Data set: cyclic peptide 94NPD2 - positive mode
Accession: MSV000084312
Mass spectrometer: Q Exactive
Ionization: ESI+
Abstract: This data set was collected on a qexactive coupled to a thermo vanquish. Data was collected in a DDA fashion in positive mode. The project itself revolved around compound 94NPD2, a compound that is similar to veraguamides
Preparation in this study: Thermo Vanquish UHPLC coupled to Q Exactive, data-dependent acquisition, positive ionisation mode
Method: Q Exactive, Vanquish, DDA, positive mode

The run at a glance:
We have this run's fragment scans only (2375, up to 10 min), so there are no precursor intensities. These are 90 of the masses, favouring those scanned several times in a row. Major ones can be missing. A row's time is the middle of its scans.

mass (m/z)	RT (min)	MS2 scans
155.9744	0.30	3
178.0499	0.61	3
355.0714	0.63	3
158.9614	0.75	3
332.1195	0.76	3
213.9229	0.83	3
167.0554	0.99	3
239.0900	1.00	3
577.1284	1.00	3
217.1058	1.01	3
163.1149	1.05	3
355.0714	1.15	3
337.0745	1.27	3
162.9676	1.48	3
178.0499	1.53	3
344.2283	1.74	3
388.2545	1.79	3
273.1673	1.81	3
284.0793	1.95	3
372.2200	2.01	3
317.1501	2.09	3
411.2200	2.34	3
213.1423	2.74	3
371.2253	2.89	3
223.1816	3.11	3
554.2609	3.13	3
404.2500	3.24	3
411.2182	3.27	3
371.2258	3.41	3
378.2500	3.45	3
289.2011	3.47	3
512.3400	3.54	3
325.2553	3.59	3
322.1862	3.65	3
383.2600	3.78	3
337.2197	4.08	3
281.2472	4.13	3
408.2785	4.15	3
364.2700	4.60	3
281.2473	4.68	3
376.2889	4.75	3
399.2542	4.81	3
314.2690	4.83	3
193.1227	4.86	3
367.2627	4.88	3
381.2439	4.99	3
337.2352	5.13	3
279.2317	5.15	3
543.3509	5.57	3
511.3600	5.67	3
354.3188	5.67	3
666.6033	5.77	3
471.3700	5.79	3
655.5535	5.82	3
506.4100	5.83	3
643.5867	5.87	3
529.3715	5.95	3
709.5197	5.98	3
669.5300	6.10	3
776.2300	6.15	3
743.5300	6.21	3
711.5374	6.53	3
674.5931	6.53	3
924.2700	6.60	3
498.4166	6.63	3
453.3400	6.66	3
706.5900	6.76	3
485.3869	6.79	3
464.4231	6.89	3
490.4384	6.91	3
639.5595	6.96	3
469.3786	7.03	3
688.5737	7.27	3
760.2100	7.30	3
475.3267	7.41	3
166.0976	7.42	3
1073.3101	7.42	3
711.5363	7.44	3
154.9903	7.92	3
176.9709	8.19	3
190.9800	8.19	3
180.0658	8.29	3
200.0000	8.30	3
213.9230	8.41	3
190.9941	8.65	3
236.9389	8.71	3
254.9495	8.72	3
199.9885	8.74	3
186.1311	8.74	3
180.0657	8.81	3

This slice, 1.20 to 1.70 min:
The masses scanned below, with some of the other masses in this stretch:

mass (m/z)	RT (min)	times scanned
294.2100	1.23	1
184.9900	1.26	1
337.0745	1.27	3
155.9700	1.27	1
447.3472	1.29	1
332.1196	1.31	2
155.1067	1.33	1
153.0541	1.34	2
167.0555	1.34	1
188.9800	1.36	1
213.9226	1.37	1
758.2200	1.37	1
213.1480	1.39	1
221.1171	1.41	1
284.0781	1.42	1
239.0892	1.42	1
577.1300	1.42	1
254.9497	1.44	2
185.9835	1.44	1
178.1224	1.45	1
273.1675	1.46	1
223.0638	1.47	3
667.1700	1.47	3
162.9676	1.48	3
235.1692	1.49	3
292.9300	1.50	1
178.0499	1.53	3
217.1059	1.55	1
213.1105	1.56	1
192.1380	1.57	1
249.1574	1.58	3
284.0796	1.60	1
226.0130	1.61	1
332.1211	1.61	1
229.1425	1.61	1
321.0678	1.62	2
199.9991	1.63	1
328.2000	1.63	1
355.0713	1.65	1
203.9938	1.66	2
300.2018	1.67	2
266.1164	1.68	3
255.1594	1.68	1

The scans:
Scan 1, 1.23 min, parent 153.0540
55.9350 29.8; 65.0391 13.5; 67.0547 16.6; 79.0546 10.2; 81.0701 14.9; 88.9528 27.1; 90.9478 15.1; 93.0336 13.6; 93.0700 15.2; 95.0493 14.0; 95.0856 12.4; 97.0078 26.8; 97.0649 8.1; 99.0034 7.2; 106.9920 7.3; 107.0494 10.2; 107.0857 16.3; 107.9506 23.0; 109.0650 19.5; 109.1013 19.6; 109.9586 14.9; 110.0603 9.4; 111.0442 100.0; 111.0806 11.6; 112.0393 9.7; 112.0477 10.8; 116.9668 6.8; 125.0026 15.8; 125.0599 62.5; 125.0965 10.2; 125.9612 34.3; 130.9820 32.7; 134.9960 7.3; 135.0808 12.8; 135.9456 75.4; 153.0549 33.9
Neutral losses: CO to 125.0599, C2H2O to 111.0442, CO2 to 109.0650, C3H2O3 to 67.0547. Fragments: 125.0599 C7H9O2+, 111.0442 C6H7O2+, 109.0650 C7H9O+, 95.0493 C6H7O+, 81.0701 C6H9+, 67.0547 C5H7+. Best ion formula, uncertain: C8H9O3+.

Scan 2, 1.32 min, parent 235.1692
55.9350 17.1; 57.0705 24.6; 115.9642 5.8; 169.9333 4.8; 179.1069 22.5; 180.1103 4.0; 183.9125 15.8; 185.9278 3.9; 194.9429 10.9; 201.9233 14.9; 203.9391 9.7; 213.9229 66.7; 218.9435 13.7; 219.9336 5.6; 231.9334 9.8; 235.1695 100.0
Neutral losses: C4H8 to 179.1069. Best ion formula, uncertain: C15H23O2+. The call may need more than this one scan.

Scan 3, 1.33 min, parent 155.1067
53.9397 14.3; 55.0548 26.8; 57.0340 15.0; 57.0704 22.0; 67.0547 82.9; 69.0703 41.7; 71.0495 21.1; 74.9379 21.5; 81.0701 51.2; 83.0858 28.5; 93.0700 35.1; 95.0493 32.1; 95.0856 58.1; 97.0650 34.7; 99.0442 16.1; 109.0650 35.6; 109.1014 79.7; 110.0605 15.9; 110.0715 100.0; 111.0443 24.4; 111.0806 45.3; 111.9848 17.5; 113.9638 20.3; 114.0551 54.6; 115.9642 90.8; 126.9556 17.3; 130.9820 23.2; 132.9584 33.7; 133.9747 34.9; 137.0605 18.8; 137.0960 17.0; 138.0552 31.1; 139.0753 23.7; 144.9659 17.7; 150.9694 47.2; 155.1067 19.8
Neutral losses: H2O to 137.0960, CH2O2 to 109.1014, C2H6O to 109.0650, C2H4O2 to 95.0856. The ion is C9H15O2+. Confidence 1.00.

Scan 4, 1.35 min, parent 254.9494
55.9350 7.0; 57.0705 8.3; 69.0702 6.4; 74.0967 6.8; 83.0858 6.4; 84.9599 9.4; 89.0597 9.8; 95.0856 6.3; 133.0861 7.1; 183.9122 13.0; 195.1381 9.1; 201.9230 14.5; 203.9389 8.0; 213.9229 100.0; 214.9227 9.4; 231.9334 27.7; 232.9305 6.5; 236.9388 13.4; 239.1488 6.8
Reads as inorganic or metal-containing ion. Confidence 0.80.

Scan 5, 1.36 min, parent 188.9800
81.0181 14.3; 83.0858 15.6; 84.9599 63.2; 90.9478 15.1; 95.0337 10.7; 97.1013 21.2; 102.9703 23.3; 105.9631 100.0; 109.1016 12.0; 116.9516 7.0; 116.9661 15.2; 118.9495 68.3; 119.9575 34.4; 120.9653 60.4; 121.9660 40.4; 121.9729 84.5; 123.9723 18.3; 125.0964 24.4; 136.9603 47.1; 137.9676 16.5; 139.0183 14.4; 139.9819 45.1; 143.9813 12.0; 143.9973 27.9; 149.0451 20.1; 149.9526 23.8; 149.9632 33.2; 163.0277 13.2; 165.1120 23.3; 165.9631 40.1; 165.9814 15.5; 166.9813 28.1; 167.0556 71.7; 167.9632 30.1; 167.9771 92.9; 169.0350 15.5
Reads as inorganic or metal-containing ion. Confidence 0.65.

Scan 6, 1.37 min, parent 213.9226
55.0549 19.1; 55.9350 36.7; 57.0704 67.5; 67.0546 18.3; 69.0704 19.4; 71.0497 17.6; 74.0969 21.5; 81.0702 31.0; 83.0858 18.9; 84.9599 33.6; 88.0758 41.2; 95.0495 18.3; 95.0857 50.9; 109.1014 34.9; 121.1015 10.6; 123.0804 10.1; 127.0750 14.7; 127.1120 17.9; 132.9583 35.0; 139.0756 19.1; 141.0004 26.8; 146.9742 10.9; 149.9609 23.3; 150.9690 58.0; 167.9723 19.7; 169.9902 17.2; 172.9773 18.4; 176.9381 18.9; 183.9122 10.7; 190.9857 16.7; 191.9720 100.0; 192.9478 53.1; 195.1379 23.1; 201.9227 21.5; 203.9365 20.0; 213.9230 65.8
Reads as inorganic or metal-containing ion. A better scan would help confirm this. Confidence 0.76.

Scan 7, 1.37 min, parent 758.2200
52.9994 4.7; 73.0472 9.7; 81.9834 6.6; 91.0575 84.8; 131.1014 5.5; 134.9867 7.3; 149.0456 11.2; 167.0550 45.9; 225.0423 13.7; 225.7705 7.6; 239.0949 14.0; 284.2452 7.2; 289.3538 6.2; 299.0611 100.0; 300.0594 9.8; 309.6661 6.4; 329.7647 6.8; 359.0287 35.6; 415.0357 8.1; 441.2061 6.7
Reads as siloxane background ion. Confidence 0.95.

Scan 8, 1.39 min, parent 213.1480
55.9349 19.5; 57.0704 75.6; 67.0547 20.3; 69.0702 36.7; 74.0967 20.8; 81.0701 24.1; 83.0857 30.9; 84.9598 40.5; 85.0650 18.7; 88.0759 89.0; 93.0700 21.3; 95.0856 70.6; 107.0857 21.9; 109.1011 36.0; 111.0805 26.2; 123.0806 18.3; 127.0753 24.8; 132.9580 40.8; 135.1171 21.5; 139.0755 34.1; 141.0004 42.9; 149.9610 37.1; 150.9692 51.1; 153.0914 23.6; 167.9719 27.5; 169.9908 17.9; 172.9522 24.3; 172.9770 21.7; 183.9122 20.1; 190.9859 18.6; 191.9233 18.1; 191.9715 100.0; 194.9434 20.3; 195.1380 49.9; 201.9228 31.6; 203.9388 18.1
Neutral losses: H2O to 195.1380. Peaks explained: 95.0856 C7H11+, 57.0704 C4H9+. Best ion formula, uncertain: C12H21O3+.

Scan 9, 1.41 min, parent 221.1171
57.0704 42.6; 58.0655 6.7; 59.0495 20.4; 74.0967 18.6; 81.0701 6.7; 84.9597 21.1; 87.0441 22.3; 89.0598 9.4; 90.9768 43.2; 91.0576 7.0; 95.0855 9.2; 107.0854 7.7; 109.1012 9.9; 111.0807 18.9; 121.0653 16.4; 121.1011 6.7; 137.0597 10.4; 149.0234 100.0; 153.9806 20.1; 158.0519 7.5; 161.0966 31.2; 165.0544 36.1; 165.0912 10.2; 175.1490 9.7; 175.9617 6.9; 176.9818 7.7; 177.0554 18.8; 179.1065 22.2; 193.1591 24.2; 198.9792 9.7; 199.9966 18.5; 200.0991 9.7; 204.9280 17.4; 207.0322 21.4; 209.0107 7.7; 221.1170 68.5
The ion is C13H17O3+. Confidence 0.93.

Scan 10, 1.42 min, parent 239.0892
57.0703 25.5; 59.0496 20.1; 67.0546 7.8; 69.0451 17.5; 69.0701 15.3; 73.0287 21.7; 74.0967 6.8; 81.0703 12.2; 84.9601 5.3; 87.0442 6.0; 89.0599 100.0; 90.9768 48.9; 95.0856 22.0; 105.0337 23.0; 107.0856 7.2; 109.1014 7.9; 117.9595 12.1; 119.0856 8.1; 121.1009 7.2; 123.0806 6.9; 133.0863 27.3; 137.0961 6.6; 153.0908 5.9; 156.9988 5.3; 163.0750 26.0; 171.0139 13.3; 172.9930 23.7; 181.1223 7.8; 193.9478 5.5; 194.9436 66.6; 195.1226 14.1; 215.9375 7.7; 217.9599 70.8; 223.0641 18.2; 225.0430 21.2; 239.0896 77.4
Fragments: 163.0750 C10H11O2+, 133.0863 C6H13O3+, 89.0599 C4H9O2+, 57.0703 C4H9+. Best ion formula, uncertain: C10H16NaO5+.

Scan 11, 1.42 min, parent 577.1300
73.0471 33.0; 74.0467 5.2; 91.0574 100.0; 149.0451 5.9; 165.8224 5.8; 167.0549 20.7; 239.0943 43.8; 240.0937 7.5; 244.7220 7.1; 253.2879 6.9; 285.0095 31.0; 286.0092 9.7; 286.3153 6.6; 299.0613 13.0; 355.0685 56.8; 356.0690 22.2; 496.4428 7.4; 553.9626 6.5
Reads as siloxane background ion. Confidence 0.95.

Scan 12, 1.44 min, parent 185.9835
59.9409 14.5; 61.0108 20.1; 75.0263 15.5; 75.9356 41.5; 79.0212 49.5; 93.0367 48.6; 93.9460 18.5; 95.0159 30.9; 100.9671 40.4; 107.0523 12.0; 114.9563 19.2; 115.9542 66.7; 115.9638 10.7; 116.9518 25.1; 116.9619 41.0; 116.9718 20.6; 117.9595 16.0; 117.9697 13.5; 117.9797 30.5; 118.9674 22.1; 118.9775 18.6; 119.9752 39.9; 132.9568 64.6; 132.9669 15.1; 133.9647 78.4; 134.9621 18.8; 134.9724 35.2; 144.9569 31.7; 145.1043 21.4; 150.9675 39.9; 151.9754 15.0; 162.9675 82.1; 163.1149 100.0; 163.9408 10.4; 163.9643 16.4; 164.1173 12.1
Reads as inorganic or metal-containing ion. Confidence 0.80.

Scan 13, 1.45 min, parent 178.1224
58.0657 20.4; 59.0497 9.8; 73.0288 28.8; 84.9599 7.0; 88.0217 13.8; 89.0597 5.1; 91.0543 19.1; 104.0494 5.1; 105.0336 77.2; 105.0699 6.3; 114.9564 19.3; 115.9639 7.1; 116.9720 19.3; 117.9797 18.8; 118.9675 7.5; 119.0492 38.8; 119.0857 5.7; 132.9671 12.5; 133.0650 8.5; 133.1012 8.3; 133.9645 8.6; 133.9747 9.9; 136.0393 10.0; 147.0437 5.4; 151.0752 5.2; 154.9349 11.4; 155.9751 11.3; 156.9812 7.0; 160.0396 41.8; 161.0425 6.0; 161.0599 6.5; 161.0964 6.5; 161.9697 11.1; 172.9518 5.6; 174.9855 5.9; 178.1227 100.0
Neutral losses: CH3NO to 133.1012, C2H7N to 133.0650, C3H9N to 119.0492. Peaks explained: 119.0492 C8H7O+, 105.0336 C7H5O+, 91.0543 C7H7+, 58.0657 C3H8N+. Likely formula C11H15NO ([M+H]+, ion C11H16NO+).

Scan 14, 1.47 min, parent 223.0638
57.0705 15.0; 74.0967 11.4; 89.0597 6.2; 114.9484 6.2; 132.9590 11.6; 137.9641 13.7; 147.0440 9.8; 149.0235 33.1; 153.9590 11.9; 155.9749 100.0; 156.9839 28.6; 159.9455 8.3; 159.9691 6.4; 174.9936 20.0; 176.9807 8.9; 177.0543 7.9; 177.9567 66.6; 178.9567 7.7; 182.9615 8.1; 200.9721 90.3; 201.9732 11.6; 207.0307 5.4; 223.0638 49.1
Low-mass fragments fit 89.0597 C4H9O2+, 57.0705 C4H9+.

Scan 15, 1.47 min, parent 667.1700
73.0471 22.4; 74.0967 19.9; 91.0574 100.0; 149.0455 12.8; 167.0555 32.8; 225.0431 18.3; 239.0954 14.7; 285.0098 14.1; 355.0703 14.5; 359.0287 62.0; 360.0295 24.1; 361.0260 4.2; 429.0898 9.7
Reads as siloxane background ion. Confidence 0.95.

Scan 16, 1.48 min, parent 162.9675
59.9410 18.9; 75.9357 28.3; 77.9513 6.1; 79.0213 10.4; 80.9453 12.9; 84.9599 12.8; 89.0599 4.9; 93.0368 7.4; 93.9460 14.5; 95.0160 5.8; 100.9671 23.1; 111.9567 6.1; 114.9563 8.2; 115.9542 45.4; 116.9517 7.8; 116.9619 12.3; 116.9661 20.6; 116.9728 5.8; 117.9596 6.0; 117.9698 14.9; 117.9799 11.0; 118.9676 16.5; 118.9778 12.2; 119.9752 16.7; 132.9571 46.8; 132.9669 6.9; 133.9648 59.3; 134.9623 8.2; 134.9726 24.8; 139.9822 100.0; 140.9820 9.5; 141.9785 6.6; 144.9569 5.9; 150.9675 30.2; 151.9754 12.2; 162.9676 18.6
Reads as inorganic or metal-containing ion. Confidence 0.80.

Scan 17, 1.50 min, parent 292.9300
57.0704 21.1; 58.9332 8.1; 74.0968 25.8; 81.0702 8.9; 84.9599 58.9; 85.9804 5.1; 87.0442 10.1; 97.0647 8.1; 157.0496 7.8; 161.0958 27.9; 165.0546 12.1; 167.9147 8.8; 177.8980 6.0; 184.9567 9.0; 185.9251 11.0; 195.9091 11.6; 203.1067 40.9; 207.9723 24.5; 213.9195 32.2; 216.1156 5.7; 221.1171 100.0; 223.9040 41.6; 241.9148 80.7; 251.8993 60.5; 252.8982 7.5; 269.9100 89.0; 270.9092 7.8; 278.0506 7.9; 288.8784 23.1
Reads as inorganic or metal-containing ion. Confidence 0.65.

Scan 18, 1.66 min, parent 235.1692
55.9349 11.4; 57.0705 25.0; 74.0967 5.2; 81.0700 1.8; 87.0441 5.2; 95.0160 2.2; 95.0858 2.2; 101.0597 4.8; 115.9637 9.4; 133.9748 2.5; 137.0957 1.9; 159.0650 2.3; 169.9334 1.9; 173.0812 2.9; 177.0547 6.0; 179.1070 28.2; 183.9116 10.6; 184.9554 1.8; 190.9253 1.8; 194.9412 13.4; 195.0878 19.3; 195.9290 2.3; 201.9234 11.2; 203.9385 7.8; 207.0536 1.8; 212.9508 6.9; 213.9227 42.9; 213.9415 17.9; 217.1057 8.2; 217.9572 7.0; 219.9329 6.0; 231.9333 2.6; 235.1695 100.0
Neutral losses: C4H8 to 179.1070. Likely formula C15H22O2 ([M+H]+, ion C15H23O2+).

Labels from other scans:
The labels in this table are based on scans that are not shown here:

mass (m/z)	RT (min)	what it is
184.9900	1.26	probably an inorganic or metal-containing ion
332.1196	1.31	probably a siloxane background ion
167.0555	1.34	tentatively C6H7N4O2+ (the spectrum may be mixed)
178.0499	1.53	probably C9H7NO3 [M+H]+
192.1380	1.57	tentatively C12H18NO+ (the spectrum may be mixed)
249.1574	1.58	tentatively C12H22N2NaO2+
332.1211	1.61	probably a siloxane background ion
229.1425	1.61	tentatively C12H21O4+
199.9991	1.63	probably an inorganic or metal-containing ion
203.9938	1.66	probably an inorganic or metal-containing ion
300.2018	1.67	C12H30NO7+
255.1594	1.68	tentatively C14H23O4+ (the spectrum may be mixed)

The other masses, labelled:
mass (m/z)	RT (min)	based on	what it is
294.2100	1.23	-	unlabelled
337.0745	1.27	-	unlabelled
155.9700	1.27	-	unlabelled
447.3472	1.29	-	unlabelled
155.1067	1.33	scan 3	C9H15O2+
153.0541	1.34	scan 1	tentatively C8H9O3+
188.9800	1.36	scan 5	probably an inorganic or metal-containing ion
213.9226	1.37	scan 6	probably an inorganic or metal-containing ion
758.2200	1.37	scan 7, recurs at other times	probably a siloxane background ion (perhaps background, or a peak's tail)
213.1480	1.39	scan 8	tentatively C12H21O3+
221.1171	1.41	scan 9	C13H17O3+
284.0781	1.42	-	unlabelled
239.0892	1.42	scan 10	tentatively C10H16NaO5+
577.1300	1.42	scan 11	probably a siloxane background ion
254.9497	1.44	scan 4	probably an inorganic or metal-containing ion
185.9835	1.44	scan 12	probably an inorganic or metal-containing ion
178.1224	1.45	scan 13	probably C11H15NO [M+H]+
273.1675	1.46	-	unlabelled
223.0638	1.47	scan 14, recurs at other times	unlabelled (perhaps background, or a peak's tail)
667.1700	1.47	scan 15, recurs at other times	probably a siloxane background ion (perhaps background, or a peak's tail)
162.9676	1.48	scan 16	probably an inorganic or metal-containing ion
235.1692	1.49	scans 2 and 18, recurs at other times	probably C15H22O2 [M+H]+ (perhaps background, or a peak's tail)
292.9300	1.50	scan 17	probably an inorganic or metal-containing ion
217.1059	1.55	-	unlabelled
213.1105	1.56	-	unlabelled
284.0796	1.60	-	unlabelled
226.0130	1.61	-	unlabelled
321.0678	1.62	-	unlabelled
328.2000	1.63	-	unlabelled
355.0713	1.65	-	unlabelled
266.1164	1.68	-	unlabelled